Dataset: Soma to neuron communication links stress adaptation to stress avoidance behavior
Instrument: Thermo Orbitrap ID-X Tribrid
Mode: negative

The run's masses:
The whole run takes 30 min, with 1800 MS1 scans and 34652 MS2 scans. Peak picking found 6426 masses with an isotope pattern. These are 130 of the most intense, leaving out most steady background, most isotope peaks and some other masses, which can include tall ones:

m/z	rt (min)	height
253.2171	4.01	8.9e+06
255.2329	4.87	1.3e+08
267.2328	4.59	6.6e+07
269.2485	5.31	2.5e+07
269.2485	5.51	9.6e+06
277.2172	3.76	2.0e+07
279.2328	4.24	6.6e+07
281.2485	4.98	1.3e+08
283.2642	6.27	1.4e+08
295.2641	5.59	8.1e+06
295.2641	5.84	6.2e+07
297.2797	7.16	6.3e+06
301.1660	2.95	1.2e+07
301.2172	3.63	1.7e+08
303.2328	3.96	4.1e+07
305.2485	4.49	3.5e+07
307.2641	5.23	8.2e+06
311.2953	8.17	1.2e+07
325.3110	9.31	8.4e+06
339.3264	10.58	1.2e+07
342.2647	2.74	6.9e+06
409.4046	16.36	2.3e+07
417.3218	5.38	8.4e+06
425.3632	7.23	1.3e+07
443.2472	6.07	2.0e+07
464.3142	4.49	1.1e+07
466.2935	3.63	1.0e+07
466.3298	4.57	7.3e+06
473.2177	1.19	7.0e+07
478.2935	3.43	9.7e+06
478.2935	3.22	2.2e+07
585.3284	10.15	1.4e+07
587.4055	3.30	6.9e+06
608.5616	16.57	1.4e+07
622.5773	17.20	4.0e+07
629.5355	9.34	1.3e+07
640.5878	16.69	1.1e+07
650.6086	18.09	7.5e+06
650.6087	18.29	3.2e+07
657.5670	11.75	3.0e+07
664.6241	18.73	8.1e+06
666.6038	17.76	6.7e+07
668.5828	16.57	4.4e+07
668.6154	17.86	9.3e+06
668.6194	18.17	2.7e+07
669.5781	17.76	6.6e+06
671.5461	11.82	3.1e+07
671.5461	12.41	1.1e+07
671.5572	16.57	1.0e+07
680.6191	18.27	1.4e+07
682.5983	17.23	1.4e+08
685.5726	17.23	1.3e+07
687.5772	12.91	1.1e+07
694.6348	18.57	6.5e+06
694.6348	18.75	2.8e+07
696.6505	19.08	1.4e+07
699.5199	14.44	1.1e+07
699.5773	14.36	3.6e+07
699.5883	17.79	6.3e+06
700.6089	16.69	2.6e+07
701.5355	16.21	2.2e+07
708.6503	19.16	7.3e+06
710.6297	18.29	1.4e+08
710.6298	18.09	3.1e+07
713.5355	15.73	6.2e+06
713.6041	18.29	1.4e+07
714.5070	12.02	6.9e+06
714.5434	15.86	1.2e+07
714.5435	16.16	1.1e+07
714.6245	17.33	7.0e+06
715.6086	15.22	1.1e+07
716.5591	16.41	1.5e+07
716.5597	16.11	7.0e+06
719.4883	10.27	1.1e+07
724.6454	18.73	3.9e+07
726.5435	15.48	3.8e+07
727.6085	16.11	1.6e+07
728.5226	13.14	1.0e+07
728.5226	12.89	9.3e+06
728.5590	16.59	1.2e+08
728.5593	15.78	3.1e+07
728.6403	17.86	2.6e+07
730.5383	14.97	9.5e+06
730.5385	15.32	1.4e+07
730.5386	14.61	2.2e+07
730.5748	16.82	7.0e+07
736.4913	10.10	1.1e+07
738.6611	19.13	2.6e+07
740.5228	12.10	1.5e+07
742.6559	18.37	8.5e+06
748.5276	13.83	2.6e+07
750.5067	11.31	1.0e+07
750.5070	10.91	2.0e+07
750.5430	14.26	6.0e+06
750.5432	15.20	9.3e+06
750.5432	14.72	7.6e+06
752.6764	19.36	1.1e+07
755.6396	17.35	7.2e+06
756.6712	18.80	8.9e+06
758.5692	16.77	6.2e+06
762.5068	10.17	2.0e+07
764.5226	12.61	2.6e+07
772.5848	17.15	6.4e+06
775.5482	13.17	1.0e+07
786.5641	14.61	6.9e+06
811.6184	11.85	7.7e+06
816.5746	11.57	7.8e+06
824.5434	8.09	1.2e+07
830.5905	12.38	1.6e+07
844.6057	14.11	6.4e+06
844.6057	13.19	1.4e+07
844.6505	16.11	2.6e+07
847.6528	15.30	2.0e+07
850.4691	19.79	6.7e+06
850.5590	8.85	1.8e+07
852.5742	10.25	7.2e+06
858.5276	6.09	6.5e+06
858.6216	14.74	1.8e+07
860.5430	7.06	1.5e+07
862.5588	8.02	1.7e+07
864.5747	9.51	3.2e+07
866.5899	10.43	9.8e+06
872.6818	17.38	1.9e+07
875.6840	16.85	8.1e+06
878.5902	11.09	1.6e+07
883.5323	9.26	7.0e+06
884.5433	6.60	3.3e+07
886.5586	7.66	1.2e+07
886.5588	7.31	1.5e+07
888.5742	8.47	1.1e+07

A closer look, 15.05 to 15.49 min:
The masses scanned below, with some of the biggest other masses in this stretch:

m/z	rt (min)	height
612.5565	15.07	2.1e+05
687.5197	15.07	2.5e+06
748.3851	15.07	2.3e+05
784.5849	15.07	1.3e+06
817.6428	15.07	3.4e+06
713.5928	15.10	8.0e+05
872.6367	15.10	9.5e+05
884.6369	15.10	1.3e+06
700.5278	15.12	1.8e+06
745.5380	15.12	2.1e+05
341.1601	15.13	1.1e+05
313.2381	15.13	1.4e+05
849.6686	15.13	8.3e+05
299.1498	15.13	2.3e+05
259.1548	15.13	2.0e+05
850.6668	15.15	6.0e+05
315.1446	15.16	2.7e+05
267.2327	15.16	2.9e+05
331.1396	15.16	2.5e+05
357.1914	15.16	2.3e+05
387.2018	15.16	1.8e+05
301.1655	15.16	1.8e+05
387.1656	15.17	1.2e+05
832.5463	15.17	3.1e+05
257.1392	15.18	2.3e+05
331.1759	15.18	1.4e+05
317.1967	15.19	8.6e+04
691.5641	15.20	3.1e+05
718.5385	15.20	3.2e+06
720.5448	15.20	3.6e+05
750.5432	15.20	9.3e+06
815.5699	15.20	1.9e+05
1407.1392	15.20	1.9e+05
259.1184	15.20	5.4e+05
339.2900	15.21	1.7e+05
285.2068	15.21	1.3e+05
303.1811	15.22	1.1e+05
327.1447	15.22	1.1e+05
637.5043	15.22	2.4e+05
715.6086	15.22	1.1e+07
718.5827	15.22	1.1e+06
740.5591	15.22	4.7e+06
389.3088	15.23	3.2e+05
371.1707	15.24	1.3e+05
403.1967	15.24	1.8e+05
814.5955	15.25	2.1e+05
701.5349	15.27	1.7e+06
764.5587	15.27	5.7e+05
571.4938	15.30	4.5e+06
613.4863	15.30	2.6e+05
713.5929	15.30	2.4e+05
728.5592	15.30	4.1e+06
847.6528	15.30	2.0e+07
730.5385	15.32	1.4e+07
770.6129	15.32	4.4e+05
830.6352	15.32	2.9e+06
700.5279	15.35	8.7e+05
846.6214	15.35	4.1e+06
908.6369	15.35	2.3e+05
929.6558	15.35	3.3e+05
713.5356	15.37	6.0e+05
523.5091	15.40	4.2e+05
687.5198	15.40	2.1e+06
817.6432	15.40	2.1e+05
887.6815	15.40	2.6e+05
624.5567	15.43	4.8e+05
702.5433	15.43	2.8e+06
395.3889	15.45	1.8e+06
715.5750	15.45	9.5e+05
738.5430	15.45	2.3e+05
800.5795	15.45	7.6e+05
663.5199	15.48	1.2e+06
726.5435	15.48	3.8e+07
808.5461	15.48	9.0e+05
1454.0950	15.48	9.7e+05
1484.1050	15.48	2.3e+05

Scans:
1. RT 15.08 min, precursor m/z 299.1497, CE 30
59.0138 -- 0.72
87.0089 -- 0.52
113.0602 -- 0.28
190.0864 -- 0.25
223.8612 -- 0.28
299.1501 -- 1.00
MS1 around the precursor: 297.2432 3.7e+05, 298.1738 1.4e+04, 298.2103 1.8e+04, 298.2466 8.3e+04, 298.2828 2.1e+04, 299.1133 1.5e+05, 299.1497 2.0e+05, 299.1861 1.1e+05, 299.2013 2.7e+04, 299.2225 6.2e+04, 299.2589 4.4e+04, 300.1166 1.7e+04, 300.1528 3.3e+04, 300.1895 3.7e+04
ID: Ion formula probably C15H23O6-. Estimated probability 0.76. The spectrum may be mixed.
Peak formulas, by exact mass:
  59.0138 = C2H3O2-
  87.0089 = C3H3O3-
  113.0602 = C6H9O2-
  299.1501 = precursor

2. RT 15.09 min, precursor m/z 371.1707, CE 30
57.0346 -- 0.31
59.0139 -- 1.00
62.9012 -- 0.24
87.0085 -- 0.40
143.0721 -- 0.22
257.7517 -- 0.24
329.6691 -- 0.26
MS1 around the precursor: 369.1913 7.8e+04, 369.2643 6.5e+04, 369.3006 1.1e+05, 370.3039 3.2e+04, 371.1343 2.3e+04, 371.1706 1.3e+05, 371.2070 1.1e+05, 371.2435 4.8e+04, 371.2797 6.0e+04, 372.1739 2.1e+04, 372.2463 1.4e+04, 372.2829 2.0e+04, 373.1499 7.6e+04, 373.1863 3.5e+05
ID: Ion formula probably C18H27O8-. Estimated probability 0.65. The spectrum may be mixed.
Peak formulas, by exact mass:
  57.0346 = C3H5O-
  59.0139 = C2H3O2-
  87.0085 = C3H3O3-
  143.0721 = C7H11O3-

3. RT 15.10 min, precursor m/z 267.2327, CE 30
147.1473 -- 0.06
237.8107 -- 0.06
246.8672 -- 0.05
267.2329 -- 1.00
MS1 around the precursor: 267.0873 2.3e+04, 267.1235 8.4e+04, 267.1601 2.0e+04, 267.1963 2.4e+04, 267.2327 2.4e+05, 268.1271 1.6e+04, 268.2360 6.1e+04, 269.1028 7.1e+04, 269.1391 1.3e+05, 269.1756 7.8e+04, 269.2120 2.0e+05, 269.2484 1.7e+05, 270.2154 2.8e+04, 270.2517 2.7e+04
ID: The ion is C17H31O2-. May be an in-source fragment.

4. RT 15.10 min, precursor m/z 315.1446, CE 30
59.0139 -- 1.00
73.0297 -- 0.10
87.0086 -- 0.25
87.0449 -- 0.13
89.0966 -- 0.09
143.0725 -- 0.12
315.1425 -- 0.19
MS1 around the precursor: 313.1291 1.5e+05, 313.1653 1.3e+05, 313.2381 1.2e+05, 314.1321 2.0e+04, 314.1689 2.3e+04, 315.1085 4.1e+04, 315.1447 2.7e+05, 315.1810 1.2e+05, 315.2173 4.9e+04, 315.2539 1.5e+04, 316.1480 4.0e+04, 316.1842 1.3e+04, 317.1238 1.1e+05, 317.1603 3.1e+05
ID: Ion formula probably C15H23O7-. A better scan would help confirm this. Estimated probability 0.84.
Peak formulas, by exact mass:
  59.0139 = C2H3O2-
  73.0297 = C3H5O2-
  87.0086 = C3H3O3-
  87.0449 = C4H7O2-
  89.0966 = C5H13O-
  315.1425 = precursor

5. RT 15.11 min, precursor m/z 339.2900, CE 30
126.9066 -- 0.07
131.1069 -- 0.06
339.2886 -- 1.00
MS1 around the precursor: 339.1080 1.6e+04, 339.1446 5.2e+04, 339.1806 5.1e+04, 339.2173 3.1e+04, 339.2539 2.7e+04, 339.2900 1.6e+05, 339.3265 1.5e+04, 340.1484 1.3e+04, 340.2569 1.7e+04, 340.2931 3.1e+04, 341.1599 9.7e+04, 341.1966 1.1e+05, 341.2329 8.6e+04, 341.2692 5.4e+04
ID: The ion is C21H39O3-. A better scan would help confirm this. The spectrum may be mixed.

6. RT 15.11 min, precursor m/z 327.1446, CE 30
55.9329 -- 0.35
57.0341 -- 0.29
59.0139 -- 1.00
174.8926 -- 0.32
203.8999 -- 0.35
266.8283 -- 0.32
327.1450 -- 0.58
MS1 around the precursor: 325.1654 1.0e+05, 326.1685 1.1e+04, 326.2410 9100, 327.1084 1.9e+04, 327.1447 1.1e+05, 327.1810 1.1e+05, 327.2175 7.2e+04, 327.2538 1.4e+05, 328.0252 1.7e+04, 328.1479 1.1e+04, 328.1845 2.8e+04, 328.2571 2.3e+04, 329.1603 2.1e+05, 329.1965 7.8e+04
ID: Ion formula probably C16H23O7-. A better scan would help confirm this. The spectrum may be mixed.

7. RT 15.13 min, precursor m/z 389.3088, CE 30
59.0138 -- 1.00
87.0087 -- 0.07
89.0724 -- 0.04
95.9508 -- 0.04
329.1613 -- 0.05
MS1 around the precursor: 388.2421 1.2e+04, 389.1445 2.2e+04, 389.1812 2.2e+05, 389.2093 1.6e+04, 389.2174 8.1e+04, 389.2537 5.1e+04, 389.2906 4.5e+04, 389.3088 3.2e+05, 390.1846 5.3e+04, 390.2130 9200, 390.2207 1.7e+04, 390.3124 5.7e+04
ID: Candidate ion formulas, none certain: C22H45O3S-, score 0.42. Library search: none. The spectrum may be mixed.

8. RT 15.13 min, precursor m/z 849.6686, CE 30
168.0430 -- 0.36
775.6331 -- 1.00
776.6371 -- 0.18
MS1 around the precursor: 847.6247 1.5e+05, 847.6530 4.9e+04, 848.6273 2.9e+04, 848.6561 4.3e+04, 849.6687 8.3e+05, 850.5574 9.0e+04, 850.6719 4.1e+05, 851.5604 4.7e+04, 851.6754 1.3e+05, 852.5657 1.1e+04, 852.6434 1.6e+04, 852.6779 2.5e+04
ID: Likely the lipid SM 39:0;O3 (C44H91N2O7P, [M+CH3COO]-). Estimated probability 0.71.
Peak formulas, by exact mass:
  168.0430 = C4H11NO4P-
  775.6331 = C43H88N2O7P- (loss of C3H6O2)

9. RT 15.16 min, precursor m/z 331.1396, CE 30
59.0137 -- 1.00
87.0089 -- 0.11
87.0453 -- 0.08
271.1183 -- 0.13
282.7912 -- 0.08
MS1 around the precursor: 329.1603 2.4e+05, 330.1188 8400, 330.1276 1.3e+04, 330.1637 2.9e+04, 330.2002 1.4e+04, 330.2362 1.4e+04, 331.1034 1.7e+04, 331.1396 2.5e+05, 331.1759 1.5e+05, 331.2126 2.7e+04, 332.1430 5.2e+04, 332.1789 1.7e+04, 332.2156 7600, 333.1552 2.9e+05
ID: The ion is C15H23O8-. Estimated probability 0.99.
Peak formulas, by exact mass:
  59.0137 = C2H3O2-
  87.0089 = C3H3O3-
  87.0453 = C4H7O2-
  271.1183 = C13H19O6- (loss of C2H4O2)

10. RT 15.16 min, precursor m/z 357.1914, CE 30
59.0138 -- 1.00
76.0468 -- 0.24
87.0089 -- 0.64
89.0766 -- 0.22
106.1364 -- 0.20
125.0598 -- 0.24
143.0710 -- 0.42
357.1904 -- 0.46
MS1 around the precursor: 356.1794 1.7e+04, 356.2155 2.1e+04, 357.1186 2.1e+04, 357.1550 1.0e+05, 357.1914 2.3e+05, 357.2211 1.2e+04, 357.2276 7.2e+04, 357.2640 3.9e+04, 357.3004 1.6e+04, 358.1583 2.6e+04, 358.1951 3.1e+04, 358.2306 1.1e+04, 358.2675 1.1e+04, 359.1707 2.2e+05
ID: The ion is C18H29O7-. Estimated probability 0.98.
Peak formulas, by exact mass:
  59.0138 = C2H3O2-
  87.0089 = C3H3O3-
  125.0598 = C7H9O2-
  143.0710 = C7H11O3-
  357.1904 = precursor

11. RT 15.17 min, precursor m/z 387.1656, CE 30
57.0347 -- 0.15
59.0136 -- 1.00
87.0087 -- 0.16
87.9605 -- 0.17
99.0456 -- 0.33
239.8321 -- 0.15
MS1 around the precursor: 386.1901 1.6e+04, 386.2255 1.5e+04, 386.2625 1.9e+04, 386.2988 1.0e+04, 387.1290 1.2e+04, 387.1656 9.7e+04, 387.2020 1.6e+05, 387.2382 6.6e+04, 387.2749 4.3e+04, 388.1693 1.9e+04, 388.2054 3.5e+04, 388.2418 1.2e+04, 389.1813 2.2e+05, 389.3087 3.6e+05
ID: The ion is C18H27O9-. Estimated probability 0.99.
Peak formulas, by exact mass:
  57.0347 = C3H5O-
  59.0136 = C2H3O2-
  87.0087 = C3H3O3-
  99.0456 = C5H7O2-

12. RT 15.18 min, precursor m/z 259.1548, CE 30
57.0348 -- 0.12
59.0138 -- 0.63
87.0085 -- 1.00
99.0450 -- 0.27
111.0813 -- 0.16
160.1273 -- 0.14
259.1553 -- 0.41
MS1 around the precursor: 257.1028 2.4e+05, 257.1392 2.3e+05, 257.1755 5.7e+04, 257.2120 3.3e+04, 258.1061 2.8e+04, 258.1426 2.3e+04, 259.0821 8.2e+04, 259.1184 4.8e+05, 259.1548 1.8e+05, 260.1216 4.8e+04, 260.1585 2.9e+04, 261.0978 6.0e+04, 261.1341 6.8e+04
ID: The ion is C13H23O5-. Estimated probability 1.00.
Peak formulas, by exact mass:
  57.0348 = C3H5O-
  59.0138 = C2H3O2-
  87.0085 = C3H3O3-
  99.0450 = C5H7O2-
  111.0813 = C7H11O-
  259.1553 = precursor

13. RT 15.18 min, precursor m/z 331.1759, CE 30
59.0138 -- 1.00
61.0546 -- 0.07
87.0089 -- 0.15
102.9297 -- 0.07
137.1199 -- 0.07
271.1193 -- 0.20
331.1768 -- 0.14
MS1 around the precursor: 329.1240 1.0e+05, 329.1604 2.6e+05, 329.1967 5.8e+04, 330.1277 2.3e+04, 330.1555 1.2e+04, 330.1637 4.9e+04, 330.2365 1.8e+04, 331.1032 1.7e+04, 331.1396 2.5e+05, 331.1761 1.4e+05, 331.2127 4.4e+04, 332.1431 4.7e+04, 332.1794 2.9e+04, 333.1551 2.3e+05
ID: The ion is C16H27O7-. Estimated probability 0.98.
Peak formulas, by exact mass:
  59.0138 = C2H3O2-
  87.0089 = C3H3O3-
  271.1193 = C13H19O6- (loss of C3H8O)
  331.1768 = precursor

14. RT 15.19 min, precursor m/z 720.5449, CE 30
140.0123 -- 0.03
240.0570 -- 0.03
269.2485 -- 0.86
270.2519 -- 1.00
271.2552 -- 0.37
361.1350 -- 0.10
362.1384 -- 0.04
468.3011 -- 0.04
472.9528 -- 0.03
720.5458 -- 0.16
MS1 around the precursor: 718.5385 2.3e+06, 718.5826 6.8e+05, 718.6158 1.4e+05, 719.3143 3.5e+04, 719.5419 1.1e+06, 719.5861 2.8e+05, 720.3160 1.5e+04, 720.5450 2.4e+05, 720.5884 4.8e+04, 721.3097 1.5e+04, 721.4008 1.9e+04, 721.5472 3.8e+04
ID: The ion is C39H77NO8P-. Estimated probability 0.96. Class: Glycerophospholipids. What was isolated is the M+2 isotope of that ion.

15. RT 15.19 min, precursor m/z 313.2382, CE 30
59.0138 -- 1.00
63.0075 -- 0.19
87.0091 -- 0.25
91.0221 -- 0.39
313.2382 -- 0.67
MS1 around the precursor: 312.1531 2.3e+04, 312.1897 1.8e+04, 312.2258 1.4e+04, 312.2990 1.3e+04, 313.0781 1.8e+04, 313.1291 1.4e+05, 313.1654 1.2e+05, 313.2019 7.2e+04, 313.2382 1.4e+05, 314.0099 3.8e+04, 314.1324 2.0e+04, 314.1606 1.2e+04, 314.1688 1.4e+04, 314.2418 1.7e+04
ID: Ion formula probably C18H33O4-. Estimated probability 0.57. The spectrum may be mixed.
Peak formulas, by exact mass:
  59.0138 = C2H3O2-
  87.0091 = C3H3O3-
  313.2382 = precursor

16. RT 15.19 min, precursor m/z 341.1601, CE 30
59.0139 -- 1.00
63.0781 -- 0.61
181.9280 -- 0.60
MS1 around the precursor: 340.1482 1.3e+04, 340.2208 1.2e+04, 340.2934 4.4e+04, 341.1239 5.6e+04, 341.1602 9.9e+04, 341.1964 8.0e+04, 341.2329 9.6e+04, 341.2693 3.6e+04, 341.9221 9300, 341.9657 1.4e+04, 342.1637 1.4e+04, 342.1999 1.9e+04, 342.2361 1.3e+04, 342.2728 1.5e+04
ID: Ion formula probably C17H25O7-. The spectrum may be mixed.

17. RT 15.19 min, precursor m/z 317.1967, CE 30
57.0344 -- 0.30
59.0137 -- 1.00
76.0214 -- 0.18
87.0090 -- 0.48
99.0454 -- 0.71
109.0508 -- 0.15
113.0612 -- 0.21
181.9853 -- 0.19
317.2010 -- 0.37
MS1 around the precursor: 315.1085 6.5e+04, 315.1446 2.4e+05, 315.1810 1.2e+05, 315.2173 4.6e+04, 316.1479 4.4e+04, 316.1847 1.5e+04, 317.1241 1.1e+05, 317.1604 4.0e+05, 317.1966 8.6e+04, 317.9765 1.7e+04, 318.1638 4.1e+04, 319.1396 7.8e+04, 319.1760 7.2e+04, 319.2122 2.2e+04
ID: The ion is C16H29O6-. Estimated probability 0.98.
Peak formulas, by exact mass:
  57.0344 = C3H5O-
  59.0137 = C2H3O2-
  87.0090 = C3H3O3-
  99.0454 = C5H7O2-
  109.0508 = C3H9O4-
  113.0612 = C6H9O2-

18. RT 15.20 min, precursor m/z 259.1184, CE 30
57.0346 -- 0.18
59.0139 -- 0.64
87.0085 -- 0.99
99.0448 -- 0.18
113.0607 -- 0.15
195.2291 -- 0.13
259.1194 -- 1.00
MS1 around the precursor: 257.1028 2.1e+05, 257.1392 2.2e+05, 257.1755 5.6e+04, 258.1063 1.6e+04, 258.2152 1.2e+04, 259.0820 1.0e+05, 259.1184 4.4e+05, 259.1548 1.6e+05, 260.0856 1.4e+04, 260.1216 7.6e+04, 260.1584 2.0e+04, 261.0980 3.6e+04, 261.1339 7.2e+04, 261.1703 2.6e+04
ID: The ion is C12H19O6-. May be an in-source fragment. Estimated probability 1.00.
Peak formulas, by exact mass:
  57.0346 = C3H5O-
  59.0139 = C2H3O2-
  87.0085 = C3H3O3-
  99.0448 = C5H7O2-
  113.0607 = C6H9O2-
  259.1194 = precursor

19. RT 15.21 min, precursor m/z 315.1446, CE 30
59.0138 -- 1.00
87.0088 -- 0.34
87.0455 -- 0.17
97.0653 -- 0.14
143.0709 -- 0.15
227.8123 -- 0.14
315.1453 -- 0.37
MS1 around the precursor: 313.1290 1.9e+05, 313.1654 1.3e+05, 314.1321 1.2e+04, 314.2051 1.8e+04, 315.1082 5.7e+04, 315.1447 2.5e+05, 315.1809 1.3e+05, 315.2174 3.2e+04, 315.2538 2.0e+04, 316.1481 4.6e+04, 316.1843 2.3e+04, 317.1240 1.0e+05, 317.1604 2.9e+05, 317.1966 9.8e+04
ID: The ion is C15H23O7-. A better scan would help confirm this. Estimated probability 0.93.
Peak formulas, by exact mass:
  59.0138 = C2H3O2-
  87.0088 = C3H3O3-
  87.0455 = C4H7O2-
  97.0653 = C6H9O-
  143.0709 = C7H11O3-
  315.1453 = precursor

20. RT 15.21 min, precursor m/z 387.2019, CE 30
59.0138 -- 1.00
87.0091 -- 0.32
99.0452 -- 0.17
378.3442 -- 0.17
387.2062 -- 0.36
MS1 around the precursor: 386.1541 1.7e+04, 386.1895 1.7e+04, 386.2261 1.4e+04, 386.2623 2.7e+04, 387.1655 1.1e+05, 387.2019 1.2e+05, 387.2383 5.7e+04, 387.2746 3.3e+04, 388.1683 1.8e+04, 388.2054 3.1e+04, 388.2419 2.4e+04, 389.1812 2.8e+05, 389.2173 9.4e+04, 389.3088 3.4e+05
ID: The ion is C19H31O8-. Estimated probability 0.99.
Peak formulas, by exact mass:
  59.0138 = C2H3O2-
  87.0091 = C3H3O3-
  99.0452 = C5H7O2-
  387.2062 = precursor

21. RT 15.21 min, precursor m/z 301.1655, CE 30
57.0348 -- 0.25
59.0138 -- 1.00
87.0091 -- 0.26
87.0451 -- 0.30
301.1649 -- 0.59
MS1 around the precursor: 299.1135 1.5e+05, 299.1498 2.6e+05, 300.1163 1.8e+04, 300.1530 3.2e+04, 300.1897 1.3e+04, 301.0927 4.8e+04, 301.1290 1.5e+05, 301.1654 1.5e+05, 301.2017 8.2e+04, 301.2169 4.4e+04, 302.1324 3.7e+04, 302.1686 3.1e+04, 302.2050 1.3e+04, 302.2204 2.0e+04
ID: The ion is C15H25O6-. Estimated probability 1.00.
Peak formulas, by exact mass:
  57.0348 = C3H5O-
  59.0138 = C2H3O2-
  87.0091 = C3H3O3-
  87.0451 = C4H7O2-
  301.1649 = precursor

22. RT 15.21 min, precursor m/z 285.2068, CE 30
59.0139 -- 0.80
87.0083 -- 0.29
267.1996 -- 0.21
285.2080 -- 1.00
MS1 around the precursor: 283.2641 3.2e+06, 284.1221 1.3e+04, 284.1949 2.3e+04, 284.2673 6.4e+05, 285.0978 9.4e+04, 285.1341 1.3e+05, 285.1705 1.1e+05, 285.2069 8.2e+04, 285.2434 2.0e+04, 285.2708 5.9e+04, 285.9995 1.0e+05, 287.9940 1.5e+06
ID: The ion is C16H29O4-. Estimated probability 1.00.
Peak formulas, by exact mass:
  59.0139 = C2H3O2-
  87.0083 = C3H3O3-
  285.2080 = precursor

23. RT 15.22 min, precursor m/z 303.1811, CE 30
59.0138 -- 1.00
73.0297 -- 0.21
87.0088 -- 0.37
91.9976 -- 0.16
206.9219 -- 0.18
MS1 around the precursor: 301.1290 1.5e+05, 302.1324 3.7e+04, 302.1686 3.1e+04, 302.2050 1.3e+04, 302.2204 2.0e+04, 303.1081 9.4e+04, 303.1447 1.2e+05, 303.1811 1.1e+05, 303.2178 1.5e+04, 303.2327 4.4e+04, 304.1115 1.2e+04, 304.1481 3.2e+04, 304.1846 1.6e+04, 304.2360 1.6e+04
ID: The ion is C15H27O6-. Estimated probability 0.94.
Peak formulas, by exact mass:
  59.0138 = C2H3O2-
  73.0297 = C3H5O2-
  87.0088 = C3H3O3-

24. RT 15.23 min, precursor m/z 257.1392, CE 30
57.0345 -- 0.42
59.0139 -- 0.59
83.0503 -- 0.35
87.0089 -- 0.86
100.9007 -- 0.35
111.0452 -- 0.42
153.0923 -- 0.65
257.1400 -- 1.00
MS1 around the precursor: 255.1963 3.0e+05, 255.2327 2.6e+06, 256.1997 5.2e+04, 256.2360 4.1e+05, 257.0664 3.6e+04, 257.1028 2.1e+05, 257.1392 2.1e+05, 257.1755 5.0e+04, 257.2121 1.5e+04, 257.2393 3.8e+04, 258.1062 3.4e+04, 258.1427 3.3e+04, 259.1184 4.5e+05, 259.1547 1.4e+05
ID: The ion is C13H21O5-. Estimated probability 0.99.
Peak formulas, by exact mass:
  57.0345 = C3H5O-
  59.0139 = C2H3O2-
  83.0503 = C5H7O-
  87.0089 = C3H3O3-
  111.0452 = C6H7O2-
  153.0923 = C9H13O2-
  257.1400 = precursor

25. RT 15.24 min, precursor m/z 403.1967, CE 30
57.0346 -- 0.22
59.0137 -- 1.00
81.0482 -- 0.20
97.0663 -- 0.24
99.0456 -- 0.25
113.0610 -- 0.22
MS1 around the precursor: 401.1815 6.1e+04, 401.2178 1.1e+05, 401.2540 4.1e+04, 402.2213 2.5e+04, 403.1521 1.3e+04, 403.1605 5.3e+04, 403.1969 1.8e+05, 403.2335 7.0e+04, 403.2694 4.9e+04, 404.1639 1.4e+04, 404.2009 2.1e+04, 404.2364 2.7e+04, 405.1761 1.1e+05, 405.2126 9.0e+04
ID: The ion is C19H31O9-. Estimated probability 0.99.
Peak formulas, by exact mass:
  57.0346 = C3H5O-
  59.0137 = C2H3O2-
  97.0663 = C6H9O-
  99.0456 = C5H7O2-
  113.0610 = C6H9O2-

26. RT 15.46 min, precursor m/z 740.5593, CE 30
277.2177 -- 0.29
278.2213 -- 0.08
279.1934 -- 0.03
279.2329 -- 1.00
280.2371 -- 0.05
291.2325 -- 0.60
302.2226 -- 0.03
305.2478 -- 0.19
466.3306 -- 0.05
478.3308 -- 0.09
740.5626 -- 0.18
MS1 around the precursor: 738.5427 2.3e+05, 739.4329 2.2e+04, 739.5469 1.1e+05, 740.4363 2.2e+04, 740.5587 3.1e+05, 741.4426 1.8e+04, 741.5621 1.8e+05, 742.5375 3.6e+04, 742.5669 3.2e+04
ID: Lipid PC O-34:3 (C42H80NO7P, [M-H]-); chains and positions are not fixed. Estimated probability 0.95.
Peak formulas, by exact mass:
  277.2177 = C18H29O2-
  279.2329 = C18H31O2-
  291.2325 = C19H31O2-
  305.2478 = C20H33O2-
  466.3306 = C23H49NO6P-
  478.3308 = C24H49NO6P-
  740.5626 = precursor

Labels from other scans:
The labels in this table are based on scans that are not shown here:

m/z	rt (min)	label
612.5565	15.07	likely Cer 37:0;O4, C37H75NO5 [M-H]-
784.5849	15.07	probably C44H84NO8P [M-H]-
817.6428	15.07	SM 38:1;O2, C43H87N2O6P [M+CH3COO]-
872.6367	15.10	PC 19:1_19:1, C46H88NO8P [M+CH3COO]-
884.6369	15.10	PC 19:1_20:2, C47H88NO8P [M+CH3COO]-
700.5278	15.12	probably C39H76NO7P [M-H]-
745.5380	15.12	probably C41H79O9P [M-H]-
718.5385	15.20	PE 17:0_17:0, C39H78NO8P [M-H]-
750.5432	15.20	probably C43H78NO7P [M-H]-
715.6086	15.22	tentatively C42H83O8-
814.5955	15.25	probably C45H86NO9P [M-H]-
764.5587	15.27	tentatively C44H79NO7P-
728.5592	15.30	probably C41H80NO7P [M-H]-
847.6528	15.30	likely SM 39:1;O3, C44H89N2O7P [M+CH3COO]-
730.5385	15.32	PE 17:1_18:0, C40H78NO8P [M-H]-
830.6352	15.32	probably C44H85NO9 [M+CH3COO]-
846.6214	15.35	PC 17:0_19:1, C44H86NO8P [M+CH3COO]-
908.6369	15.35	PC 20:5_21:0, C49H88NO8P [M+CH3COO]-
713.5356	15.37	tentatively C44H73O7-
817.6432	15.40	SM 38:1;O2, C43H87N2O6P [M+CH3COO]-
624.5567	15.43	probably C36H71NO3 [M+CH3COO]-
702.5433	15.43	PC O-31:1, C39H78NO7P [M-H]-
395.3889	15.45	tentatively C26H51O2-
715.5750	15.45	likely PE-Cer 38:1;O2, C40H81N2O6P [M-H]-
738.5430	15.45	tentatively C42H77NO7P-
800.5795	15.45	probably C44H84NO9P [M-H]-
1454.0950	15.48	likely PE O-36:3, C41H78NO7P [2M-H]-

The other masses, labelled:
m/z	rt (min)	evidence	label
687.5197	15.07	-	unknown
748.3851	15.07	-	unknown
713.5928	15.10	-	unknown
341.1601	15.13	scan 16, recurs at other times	tentatively C17H25O7- (the spectrum may be mixed) (perhaps background, or a peak's tail)
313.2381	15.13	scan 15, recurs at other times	tentatively C18H33O4- (the spectrum may be mixed) (perhaps background, or a peak's tail)
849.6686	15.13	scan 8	likely SM 39:0;O3, C44H91N2O7P [M+CH3COO]-
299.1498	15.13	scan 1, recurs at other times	tentatively C15H23O6- (the spectrum may be mixed) (perhaps background, or a peak's tail)
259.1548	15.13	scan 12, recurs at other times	C13H23O5- (perhaps background, or a peak's tail)
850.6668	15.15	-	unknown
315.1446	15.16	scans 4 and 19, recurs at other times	tentatively C15H23O7- (perhaps background, or a peak's tail)
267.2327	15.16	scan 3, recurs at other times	probably C17H31O2- (perhaps background, or a peak's tail)
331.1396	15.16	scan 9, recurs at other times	C15H23O8- (perhaps background, or a peak's tail)
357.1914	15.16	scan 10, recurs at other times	C18H29O7- (perhaps background, or a peak's tail)
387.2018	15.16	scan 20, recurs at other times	C19H31O8- (perhaps background, or a peak's tail)
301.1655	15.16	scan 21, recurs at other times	C15H25O6- (perhaps background, or a peak's tail)
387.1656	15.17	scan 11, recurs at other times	C18H27O9- (perhaps background, or a peak's tail)
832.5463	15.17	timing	probably [M-H+CH3COONa]- of the molecule that gives 750.5432 (C43H78NO7P)
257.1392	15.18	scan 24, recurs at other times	C13H21O5- (perhaps background, or a peak's tail)
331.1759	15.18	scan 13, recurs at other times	C16H27O7- (perhaps background, or a peak's tail)
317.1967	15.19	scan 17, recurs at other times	C16H29O6- (perhaps background, or a peak's tail)
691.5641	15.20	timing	probably [M+Cl]- of the molecule that gives 715.6086 (tentatively C40H80O6)
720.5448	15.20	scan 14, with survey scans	probably an isotope peak of 718.5385
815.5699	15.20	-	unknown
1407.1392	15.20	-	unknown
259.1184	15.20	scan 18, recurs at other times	C12H19O6- (perhaps background, or a peak's tail)
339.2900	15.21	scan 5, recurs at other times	probably C21H39O3- (the spectrum may be mixed) (perhaps background, or a peak's tail)
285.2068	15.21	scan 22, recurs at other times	C16H29O4- (perhaps background, or a peak's tail)
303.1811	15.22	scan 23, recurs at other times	C15H27O6- (perhaps background, or a peak's tail)
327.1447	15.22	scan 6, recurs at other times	tentatively C16H23O7- (the spectrum may be mixed) (perhaps background, or a peak's tail)
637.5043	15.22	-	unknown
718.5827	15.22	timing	probably [M+NO3]- of the molecule that gives 715.6086 (tentatively C40H80O6)
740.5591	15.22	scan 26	PC O-34:3, C42H80NO7P [M-H]-
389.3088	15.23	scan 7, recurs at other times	unknown (perhaps background, or a peak's tail)
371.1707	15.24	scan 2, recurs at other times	tentatively C18H27O8- (the spectrum may be mixed) (perhaps background, or a peak's tail)
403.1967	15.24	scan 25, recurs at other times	C19H31O9- (perhaps background, or a peak's tail)
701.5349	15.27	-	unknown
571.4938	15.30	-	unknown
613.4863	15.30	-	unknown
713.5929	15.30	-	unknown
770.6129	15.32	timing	probably [M-H]- of the molecule that gives 830.6352 (C44H85NO9)
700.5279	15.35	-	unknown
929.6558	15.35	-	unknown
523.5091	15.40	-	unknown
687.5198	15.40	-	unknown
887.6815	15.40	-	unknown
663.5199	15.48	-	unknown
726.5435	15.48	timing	probably [M-H]- of the molecule that gives 1454.0950 (likely PE O-36:3)
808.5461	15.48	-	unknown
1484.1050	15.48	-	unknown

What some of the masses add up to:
- At 15.20 min, 2 masses probably come from one molecule, C43H78NO7P: 750.5432 [M-H]- and 832.5463 [M-H+CH3COONa]-.
- At 15.22 min, 3 masses probably come from one molecule, C40H80O6: 715.6086 [M+CH3COO]-, 691.5641 [M+Cl]- and 718.5827 [M+NO3]-.
- At 15.32 min, 2 masses probably come from one molecule, C44H85NO9: 830.6352 [M+CH3COO]- and 770.6129 [M-H]-.
- At 15.48 min, 2 masses probably come from one molecule, likely PE O-36:3 (C41H78NO7P): 1454.0950 [2M-H]- and 726.5435 [M-H]-.